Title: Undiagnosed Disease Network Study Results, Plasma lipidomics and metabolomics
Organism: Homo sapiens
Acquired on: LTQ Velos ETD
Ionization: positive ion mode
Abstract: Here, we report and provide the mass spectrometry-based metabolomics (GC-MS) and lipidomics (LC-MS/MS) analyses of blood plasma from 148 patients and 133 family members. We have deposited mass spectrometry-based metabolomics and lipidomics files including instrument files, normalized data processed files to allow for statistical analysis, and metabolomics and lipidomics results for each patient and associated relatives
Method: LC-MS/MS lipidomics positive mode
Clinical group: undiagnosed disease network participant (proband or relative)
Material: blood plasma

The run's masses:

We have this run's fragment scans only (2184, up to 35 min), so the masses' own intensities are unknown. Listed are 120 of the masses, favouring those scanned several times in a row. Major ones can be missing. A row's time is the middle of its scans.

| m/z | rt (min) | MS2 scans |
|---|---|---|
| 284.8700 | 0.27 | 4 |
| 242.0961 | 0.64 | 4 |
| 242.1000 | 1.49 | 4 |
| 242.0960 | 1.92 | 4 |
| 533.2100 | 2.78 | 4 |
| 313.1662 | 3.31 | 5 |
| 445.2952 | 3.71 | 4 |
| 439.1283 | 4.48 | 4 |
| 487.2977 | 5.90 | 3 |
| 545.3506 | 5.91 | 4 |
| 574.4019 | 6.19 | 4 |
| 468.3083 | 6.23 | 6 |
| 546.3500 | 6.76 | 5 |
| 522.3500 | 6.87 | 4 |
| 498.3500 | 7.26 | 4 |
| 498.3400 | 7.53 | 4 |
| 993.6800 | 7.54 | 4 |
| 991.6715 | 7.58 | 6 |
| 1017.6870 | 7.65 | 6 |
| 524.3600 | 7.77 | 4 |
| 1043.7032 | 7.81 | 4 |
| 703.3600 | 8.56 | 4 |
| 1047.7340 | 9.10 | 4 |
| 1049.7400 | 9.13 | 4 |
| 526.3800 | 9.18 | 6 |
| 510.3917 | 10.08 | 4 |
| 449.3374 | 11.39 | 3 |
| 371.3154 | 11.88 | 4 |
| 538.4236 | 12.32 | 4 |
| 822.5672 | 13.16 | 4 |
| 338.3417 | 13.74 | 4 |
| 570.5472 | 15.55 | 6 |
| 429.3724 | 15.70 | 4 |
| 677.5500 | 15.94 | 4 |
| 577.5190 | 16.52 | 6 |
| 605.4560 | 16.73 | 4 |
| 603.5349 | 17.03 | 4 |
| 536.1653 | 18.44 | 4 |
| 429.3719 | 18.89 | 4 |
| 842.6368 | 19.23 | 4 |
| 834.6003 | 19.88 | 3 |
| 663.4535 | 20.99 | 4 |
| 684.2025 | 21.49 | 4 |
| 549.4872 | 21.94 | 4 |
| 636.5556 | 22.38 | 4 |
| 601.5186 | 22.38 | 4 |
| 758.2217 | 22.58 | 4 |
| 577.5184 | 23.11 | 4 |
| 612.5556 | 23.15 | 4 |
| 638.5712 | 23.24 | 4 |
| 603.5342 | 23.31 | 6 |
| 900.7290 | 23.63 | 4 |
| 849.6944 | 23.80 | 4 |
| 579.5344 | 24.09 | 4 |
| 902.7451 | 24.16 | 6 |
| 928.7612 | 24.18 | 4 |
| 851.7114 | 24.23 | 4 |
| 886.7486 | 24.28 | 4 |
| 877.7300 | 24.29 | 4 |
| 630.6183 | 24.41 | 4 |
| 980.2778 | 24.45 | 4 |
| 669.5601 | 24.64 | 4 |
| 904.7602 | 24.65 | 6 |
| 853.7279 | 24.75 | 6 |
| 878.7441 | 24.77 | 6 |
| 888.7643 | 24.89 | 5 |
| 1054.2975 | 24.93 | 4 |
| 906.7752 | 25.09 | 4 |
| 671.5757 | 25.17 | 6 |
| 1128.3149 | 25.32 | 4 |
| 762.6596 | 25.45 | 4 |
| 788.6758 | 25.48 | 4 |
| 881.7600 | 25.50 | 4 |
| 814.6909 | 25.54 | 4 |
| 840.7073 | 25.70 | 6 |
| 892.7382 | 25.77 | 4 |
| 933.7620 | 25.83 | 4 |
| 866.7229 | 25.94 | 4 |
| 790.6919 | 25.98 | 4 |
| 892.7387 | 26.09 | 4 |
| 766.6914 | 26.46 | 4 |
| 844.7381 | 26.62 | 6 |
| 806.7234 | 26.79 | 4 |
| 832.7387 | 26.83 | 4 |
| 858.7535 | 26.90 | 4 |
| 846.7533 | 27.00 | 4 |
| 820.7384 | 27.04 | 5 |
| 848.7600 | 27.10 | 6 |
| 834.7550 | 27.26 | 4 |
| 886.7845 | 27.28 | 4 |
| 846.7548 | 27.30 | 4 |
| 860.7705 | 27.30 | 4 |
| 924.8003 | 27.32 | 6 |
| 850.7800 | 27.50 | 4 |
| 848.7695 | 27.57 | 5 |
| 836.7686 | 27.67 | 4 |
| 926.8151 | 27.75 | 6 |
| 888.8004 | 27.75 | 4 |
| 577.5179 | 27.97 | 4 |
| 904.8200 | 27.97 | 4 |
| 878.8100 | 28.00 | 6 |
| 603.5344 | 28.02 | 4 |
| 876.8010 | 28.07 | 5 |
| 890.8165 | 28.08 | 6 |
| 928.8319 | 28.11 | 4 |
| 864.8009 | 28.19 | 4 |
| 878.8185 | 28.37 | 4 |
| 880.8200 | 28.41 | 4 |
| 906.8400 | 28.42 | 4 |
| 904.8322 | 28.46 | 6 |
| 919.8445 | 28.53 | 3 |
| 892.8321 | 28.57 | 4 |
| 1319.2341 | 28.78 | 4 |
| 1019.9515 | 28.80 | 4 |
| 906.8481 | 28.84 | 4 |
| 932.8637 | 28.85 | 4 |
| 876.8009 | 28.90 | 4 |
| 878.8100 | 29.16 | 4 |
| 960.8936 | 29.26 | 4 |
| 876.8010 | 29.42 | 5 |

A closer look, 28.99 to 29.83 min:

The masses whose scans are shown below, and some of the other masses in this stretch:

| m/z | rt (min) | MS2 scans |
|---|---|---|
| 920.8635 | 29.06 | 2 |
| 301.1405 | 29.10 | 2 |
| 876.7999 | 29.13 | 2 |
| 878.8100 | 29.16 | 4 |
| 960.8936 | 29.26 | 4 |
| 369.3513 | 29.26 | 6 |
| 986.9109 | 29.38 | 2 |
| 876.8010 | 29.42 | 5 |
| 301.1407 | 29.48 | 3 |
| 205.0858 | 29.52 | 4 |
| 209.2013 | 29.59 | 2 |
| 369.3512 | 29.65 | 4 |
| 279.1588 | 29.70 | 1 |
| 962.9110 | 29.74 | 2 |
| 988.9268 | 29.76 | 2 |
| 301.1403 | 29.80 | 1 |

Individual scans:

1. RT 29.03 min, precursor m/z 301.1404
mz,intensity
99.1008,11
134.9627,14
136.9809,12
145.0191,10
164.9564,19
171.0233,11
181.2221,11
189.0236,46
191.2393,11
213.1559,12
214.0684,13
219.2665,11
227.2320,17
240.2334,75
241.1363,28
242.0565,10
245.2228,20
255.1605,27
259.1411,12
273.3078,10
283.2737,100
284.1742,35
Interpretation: Ion formula probably C16H22NaO4+. This scan alone may not settle the call. Some main peaks are unassigned, so the spectrum may be mixed.

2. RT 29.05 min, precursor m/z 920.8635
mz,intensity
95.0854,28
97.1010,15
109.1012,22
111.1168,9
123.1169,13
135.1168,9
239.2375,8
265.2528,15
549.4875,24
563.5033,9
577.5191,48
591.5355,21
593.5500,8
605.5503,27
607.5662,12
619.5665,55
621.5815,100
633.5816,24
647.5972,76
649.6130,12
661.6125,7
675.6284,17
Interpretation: triacylglycerol; TG 55:1; C58H110O6; [M+NH4]+.
Peak formulas, by exact mass:
- m/z 675.6284 C44H83O4+
- m/z 661.6125 C43H81O4+
- m/z 649.6130 C42H81O4+
- m/z 647.5972 C42H79O4+
- m/z 633.5816 C41H77O4+
- m/z 621.5815 C40H77O4+
- m/z 619.5665 C40H75O4+
- m/z 607.5662 C39H75O4+
- m/z 605.5503 C39H73O4+
- m/z 593.5500 C38H73O4+
- m/z 591.5355 C38H71O4+
- m/z 577.5191 C37H69O4+
- m/z 563.5033 C36H67O4+
- m/z 549.4875 C35H65O4+
- m/z 265.2528 C18H33O+
- m/z 239.2375 C16H31O+
- m/z 135.1168 C10H15+
- m/z 123.1169 C9H15+
- m/z 111.1168 C8H15+
- m/z 109.1012 C8H13+
- m/z 97.1010 C7H13+
- m/z 95.0854 C7H11+

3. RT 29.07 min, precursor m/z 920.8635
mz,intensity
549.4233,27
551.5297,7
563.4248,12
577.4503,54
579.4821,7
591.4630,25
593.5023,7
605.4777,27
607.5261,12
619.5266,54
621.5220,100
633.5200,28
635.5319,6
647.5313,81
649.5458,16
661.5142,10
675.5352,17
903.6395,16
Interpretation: Ion formula probably C58H114NO6+. Some main peaks are unassigned, so the spectrum may be mixed.

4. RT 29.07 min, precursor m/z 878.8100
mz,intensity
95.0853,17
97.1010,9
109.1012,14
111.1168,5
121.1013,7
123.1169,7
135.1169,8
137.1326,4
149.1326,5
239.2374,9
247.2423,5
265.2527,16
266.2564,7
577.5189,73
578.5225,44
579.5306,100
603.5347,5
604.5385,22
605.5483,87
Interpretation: Ion formula probably C55H106NO6+. The selected precursor is its M+2 isotope peak.

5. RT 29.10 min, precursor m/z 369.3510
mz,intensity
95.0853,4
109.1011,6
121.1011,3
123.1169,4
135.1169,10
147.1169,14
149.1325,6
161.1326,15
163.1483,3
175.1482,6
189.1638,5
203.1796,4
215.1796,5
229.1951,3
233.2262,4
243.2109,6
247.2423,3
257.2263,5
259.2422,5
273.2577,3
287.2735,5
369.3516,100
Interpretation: Composition C27H45+; not identified further. Likely class: Steroids and steroid derivatives.
Peak formulas, by exact mass:
- m/z 369.3516 C27H45+ precursor
- m/z 287.2735 C21H35+ (loss of C6H10)
- m/z 273.2577 C20H33+ (loss of C7H12)
- m/z 259.2422 C19H31+
- m/z 257.2263 C19H29+
- m/z 247.2423 C18H31+
- m/z 243.2109 C18H27+
- m/z 233.2262 C17H29+
- m/z 229.1951 C17H25+
- m/z 215.1796 C16H23+
- m/z 203.1796 C15H23+
- m/z 189.1638 C14H21+
- m/z 175.1482 C13H19+
- m/z 163.1483 C12H19+
- m/z 161.1326 C12H17+
- m/z 149.1325 C11H17+
- m/z 147.1169 C11H15+
- m/z 135.1169 C10H15+
- m/z 123.1169 C9H15+
- m/z 121.1011 C9H13+
- m/z 109.1011 C8H13+
- m/z 95.0853 C7H11+

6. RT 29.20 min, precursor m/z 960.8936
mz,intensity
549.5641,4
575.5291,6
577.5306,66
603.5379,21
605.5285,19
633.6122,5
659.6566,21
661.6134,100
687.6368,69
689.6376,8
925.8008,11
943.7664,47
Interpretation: Composition C61H118NO6+; not identified further. Likely class: Glycerolipids.
Peak formulas, by exact mass:
- m/z 661.6134 C43H81O4+

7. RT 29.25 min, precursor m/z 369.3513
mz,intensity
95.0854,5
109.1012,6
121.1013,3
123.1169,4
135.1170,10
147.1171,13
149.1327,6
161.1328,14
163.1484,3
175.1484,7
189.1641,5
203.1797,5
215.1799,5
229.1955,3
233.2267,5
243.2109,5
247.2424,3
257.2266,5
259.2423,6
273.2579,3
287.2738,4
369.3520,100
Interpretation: Composition C27H45+; not identified further.
Peak formulas, by exact mass:
- m/z 369.3520 C27H45+ precursor
- m/z 287.2738 C21H35+ (loss of C6H10)
- m/z 273.2579 C20H33+ (loss of C7H12)
- m/z 259.2423 C19H31+
- m/z 257.2266 C19H29+
- m/z 247.2424 C18H31+
- m/z 243.2109 C18H27+
- m/z 233.2267 C17H29+
- m/z 229.1955 C17H25+
- m/z 215.1799 C16H23+
- m/z 203.1797 C15H23+
- m/z 189.1641 C14H21+
- m/z 175.1484 C13H19+
- m/z 163.1484 C12H19+
- m/z 161.1328 C12H17+
- m/z 149.1327 C11H17+
- m/z 147.1171 C11H15+
- m/z 135.1170 C10H15+
- m/z 123.1169 C9H15+
- m/z 121.1013 C9H13+
- m/z 109.1012 C8H13+
- m/z 95.0854 C7H11+

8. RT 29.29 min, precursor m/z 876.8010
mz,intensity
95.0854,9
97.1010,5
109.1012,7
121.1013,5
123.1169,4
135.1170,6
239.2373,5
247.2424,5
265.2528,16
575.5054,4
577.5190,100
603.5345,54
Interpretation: Level 3: TG 52:2 | C55H102O6 | [M+NH4]+.
Peak formulas, by exact mass:
- m/z 603.5345 C39H71O4+
- m/z 577.5190 C37H69O4+
- m/z 575.5054 C37H67O4+
- m/z 265.2528 C18H33O+
- m/z 247.2424 C18H31+
- m/z 239.2373 C16H31O+
- m/z 135.1170 C10H15+
- m/z 123.1169 C9H15+
- m/z 121.1013 C9H13+
- m/z 109.1012 C8H13+
- m/z 97.1010 C7H13+
- m/z 95.0854 C7H11+

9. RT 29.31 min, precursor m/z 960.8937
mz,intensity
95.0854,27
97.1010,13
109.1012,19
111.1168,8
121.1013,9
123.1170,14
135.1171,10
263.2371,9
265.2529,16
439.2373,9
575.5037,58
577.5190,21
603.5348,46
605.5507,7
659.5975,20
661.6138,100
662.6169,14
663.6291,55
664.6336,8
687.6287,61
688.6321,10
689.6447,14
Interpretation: Level 3: TG 58:2 | C61H114O6 | [M+NH4]+.
Peak formulas, by exact mass:
- m/z 689.6447 C45H85O4+
- m/z 687.6287 C45H83O4+
- m/z 663.6291 C43H83O4+
- m/z 661.6138 C43H81O4+
- m/z 659.5975 C43H79O4+
- m/z 605.5507 C39H73O4+
- m/z 603.5348 C39H71O4+
- m/z 577.5190 C37H69O4+
- m/z 575.5037 C37H67O4+
- m/z 265.2529 C18H33O+
- m/z 263.2371 C18H31O+
- m/z 135.1171 C10H15+
- m/z 123.1170 C9H15+
- m/z 121.1013 C9H13+
- m/z 111.1168 C8H15+
- m/z 109.1012 C8H13+
- m/z 97.1010 C7H13+
- m/z 95.0854 C7H11+

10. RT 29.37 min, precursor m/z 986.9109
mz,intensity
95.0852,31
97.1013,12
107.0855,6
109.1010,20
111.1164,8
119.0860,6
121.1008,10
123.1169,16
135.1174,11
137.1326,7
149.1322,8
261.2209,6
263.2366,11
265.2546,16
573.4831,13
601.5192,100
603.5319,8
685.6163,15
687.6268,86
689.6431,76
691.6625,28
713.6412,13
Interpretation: triacylglycerol; TG 60:3; C63H116O6; [M+NH4]+.
Peak formulas, by exact mass:
- m/z 691.6625 C45H87O4+
- m/z 689.6431 C45H85O4+
- m/z 687.6268 C45H83O4+
- m/z 601.5192 C39H69O4+
- m/z 263.2366 C18H31O+
- m/z 261.2209 C18H29O+
- m/z 149.1322 C11H17+
- m/z 137.1326 C10H17+
- m/z 135.1174 C10H15+
- m/z 123.1169 C9H15+
- m/z 121.1008 C9H13+
- m/z 119.0860 C9H11+
- m/z 111.1164 C8H15+
- m/z 109.1010 C8H13+
- m/z 107.0855 C8H11+
- m/z 97.1013 C7H13+
- m/z 95.0852 C7H11+

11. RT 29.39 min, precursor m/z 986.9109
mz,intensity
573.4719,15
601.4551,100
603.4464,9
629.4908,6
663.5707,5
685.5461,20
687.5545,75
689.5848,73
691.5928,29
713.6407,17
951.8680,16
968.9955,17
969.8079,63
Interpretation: Ion formula probably C63H120NO6+. Some main peaks are unassigned, so the spectrum may be mixed.

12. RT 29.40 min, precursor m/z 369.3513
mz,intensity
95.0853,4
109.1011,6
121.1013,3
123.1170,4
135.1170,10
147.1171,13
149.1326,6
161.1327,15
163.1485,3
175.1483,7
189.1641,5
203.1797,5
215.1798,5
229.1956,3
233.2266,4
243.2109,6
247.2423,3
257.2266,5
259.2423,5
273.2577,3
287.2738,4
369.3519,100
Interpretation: Composition C27H45+; not identified further. Likely class: Steroids and steroid derivatives.
Peak formulas, by exact mass:
- m/z 369.3519 C27H45+ precursor
- m/z 287.2738 C21H35+ (loss of C6H10)
- m/z 273.2577 C20H33+ (loss of C7H12)
- m/z 259.2423 C19H31+
- m/z 257.2266 C19H29+
- m/z 247.2423 C18H31+
- m/z 243.2109 C18H27+
- m/z 233.2266 C17H29+
- m/z 229.1956 C17H25+
- m/z 215.1798 C16H23+
- m/z 203.1797 C15H23+
- m/z 189.1641 C14H21+
- m/z 175.1483 C13H19+
- m/z 163.1485 C12H19+
- m/z 161.1327 C12H17+
- m/z 149.1326 C11H17+
- m/z 147.1171 C11H15+
- m/z 135.1170 C10H15+
- m/z 123.1170 C9H15+
- m/z 121.1013 C9H13+
- m/z 109.1011 C8H13+
- m/z 95.0853 C7H11+

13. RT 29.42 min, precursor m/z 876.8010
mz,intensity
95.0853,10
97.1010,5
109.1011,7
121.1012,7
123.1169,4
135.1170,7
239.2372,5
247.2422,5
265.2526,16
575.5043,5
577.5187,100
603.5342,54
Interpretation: triacylglycerol; TG 52:2; C55H102O6; [M+NH4]+.
Peak formulas, by exact mass:
- m/z 603.5342 C39H71O4+
- m/z 577.5187 C37H69O4+
- m/z 575.5043 C37H67O4+
- m/z 265.2526 C18H33O+
- m/z 247.2422 C18H31+
- m/z 239.2372 C16H31O+
- m/z 135.1170 C10H15+
- m/z 123.1169 C9H15+
- m/z 121.1012 C9H13+
- m/z 109.1011 C8H13+
- m/z 97.1010 C7H13+
- m/z 95.0853 C7H11+

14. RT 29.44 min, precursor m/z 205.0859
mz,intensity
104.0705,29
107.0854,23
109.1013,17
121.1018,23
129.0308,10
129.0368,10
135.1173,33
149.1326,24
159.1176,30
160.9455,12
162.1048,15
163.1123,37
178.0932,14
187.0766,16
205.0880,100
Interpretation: Ion formula probably C12H13O3+. This scan alone may not settle the call.

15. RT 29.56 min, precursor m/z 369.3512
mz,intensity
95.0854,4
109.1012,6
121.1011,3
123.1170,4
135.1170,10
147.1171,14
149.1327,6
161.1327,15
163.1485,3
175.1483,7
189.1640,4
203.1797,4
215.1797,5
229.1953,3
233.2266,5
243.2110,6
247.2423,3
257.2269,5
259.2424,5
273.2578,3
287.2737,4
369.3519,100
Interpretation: Composition C27H45+; not identified further. Likely class: Steroids and steroid derivatives.
Peak formulas, by exact mass:
- m/z 369.3519 C27H45+ precursor
- m/z 287.2737 C21H35+ (loss of C6H10)
- m/z 273.2578 C20H33+ (loss of C7H12)
- m/z 259.2424 C19H31+
- m/z 257.2269 C19H29+
- m/z 247.2423 C18H31+
- m/z 243.2110 C18H27+
- m/z 233.2266 C17H29+
- m/z 229.1953 C17H25+
- m/z 215.1797 C16H23+
- m/z 203.1797 C15H23+
- m/z 189.1640 C14H21+
- m/z 175.1483 C13H19+
- m/z 163.1485 C12H19+
- m/z 161.1327 C12H17+
- m/z 149.1327 C11H17+
- m/z 147.1171 C11H15+
- m/z 135.1170 C10H15+
- m/z 123.1170 C9H15+
- m/z 121.1011 C9H13+
- m/z 109.1012 C8H13+
- m/z 95.0854 C7H11+

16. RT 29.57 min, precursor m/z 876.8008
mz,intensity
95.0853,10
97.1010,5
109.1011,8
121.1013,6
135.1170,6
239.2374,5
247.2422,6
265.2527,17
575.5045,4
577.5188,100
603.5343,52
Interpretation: Lipid: TG 52:2 (C55H102O6, [M+NH4]+).
Peak formulas, by exact mass:
- m/z 603.5343 C39H71O4+
- m/z 577.5188 C37H69O4+
- m/z 575.5045 C37H67O4+
- m/z 265.2527 C18H33O+
- m/z 247.2422 C18H31+
- m/z 239.2374 C16H31O+
- m/z 135.1170 C10H15+
- m/z 121.1013 C9H13+
- m/z 109.1011 C8H13+
- m/z 97.1010 C7H13+
- m/z 95.0853 C7H11+

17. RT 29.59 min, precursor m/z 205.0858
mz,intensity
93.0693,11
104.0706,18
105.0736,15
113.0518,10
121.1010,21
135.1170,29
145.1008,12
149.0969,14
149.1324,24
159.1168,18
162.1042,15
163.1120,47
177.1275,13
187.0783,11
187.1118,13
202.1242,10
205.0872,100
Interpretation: Ion formula probably C12H13O3+. This scan alone may not settle the call.

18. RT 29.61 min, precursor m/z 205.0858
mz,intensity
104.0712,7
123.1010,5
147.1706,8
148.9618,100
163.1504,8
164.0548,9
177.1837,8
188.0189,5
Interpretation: Ion formula probably C12H13O3+. This scan alone may not settle the call. Some main peaks are unassigned, so the spectrum may be mixed.

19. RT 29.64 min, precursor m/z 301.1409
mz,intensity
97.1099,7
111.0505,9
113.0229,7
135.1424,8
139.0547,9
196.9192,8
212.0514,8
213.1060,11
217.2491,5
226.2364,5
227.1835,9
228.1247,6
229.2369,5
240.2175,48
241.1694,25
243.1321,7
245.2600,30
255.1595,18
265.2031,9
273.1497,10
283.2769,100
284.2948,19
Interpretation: Ion formula probably C16H22NaO4+. Some main peaks are unassigned, so the spectrum may be mixed.

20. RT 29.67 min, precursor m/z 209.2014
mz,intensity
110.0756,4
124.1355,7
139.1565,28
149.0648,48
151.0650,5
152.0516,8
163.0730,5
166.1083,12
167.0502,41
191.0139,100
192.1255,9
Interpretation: Composition C13H25N2+; not identified further. This scan alone may not settle the call. Some main peaks are unassigned, so the spectrum may be mixed.

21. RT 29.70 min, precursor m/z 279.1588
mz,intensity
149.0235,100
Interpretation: Likely formula C16H22O4 ([M+H]+, ion C16H23O4+). Likely class: Benzene and substituted derivatives.
Peak formulas, by exact mass:
- m/z 149.0235 C8H5O3+
Ranked candidates for C16H22O4 [M+H]+:
- Dibutyl phthalate, CCCCOC(=O)c1ccccc1C(=O)OCCCC 27%
- Diisobutyl phthalate, CC(C)COC(=O)c1ccccc1C(=O)OCC(C)C 6%
- Octyl hydrogen phthalate, CCCCCCCCOC(=O)c1ccccc1C(=O)O 6%
- something else 61%

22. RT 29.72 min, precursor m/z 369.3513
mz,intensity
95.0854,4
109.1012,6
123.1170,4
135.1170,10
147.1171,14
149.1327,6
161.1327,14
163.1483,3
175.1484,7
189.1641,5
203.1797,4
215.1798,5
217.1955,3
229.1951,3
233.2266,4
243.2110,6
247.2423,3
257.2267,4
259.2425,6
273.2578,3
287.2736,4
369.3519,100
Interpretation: Composition C27H45+; not identified further. Likely class: Steroids and steroid derivatives.
Peak formulas, by exact mass:
- m/z 369.3519 C27H45+ precursor
- m/z 287.2736 C21H35+ (loss of C6H10)
- m/z 273.2578 C20H33+ (loss of C7H12)
- m/z 259.2425 C19H31+
- m/z 257.2267 C19H29+
- m/z 247.2423 C18H31+
- m/z 243.2110 C18H27+
- m/z 233.2266 C17H29+
- m/z 229.1951 C17H25+
- m/z 217.1955 C16H25+
- m/z 215.1798 C16H23+
- m/z 203.1797 C15H23+
- m/z 189.1641 C14H21+
- m/z 175.1484 C13H19+
- m/z 163.1483 C12H19+
- m/z 161.1327 C12H17+
- m/z 149.1327 C11H17+
- m/z 147.1171 C11H15+
- m/z 135.1170 C10H15+
- m/z 123.1170 C9H15+
- m/z 109.1012 C8H13+
- m/z 95.0854 C7H11+

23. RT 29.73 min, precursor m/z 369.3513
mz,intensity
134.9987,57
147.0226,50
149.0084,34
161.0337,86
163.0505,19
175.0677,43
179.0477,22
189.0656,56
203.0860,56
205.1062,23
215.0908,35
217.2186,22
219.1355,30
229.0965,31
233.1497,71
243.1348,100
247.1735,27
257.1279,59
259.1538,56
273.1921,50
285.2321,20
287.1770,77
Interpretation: Composition C27H45+; not identified further. This scan alone may not settle the call. Some main peaks are unassigned, so the spectrum may be mixed.

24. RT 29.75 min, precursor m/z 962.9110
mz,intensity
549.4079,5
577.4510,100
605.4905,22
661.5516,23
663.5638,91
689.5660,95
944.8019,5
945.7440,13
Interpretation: Ion formula probably C61H120NO6+. Some main peaks are unassigned, so the spectrum may be mixed.

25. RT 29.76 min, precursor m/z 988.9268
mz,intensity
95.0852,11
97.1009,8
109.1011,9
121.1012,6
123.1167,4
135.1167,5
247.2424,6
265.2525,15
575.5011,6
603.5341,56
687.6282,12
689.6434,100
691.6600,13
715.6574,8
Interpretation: [M+NH4]+ of TG 60:2, C63H118O6 (rule-based lipid annotation).
Peak formulas, by exact mass:
- m/z 715.6574 C47H87O4+
- m/z 691.6600 C45H87O4+
- m/z 689.6434 C45H85O4+
- m/z 687.6282 C45H83O4+
- m/z 603.5341 C39H71O4+
- m/z 265.2525 C18H33O+
- m/z 247.2424 C18H31+
- m/z 135.1167 C10H15+
- m/z 123.1167 C9H15+
- m/z 121.1012 C9H13+
- m/z 109.1011 C8H13+
- m/z 97.1009 C7H13+
- m/z 95.0852 C7H11+

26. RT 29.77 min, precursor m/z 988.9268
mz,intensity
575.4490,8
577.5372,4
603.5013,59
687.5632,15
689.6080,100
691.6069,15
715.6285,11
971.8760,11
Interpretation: Composition C63H122NO6+; not identified further. This scan alone may not settle the call.

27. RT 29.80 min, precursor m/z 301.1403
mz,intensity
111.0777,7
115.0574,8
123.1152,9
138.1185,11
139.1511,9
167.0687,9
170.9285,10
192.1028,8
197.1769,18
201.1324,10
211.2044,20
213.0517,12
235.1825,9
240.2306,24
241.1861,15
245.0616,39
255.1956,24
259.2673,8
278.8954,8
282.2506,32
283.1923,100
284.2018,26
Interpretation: Ion formula probably C16H22NaO4+. This scan alone may not settle the call. Some main peaks are unassigned, so the spectrum may be mixed.

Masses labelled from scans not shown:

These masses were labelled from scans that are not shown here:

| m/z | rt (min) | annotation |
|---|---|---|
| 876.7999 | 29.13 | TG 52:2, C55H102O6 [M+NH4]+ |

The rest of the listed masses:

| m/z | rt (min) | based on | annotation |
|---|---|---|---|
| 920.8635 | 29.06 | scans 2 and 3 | TG 55:1, C58H110O6 [M+NH4]+ |
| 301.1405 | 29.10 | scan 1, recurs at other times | tentatively C16H22NaO4+ (the spectrum may be mixed) (perhaps background, or a peak's tail) |
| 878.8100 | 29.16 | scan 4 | perhaps an isotope peak of C55H106NO6+ |
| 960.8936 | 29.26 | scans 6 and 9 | TG 58:2, C61H114O6 [M+NH4]+ |
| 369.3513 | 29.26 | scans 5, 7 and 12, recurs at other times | C27H45+ (perhaps background, or a peak's tail) |
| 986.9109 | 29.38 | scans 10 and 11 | TG 60:3, C63H116O6 [M+NH4]+ |
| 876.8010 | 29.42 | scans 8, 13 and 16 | TG 52:2, C55H102O6 [M+NH4]+ |
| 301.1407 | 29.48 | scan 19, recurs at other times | tentatively C16H22NaO4+ (the spectrum may be mixed) (perhaps background, or a peak's tail) |
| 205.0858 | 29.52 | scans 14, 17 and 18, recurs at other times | tentatively C12H13O3+ (perhaps background, or a peak's tail) |
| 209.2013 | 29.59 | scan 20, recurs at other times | probably C13H25N2+ (the spectrum may be mixed) (perhaps background, or a peak's tail) |
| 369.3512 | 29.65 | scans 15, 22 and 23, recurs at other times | C27H45+ (perhaps background, or a peak's tail) |
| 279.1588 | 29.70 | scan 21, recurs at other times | probably C16H22O4 [M+H]+ (perhaps background, or a peak's tail) |
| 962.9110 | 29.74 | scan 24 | tentatively C61H120NO6+ (the spectrum may be mixed) |
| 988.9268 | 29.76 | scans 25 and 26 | TG 60:2, C63H118O6 [M+NH4]+ |
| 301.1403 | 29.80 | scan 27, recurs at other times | tentatively C16H22NaO4+ (the spectrum may be mixed) (perhaps background, or a peak's tail) |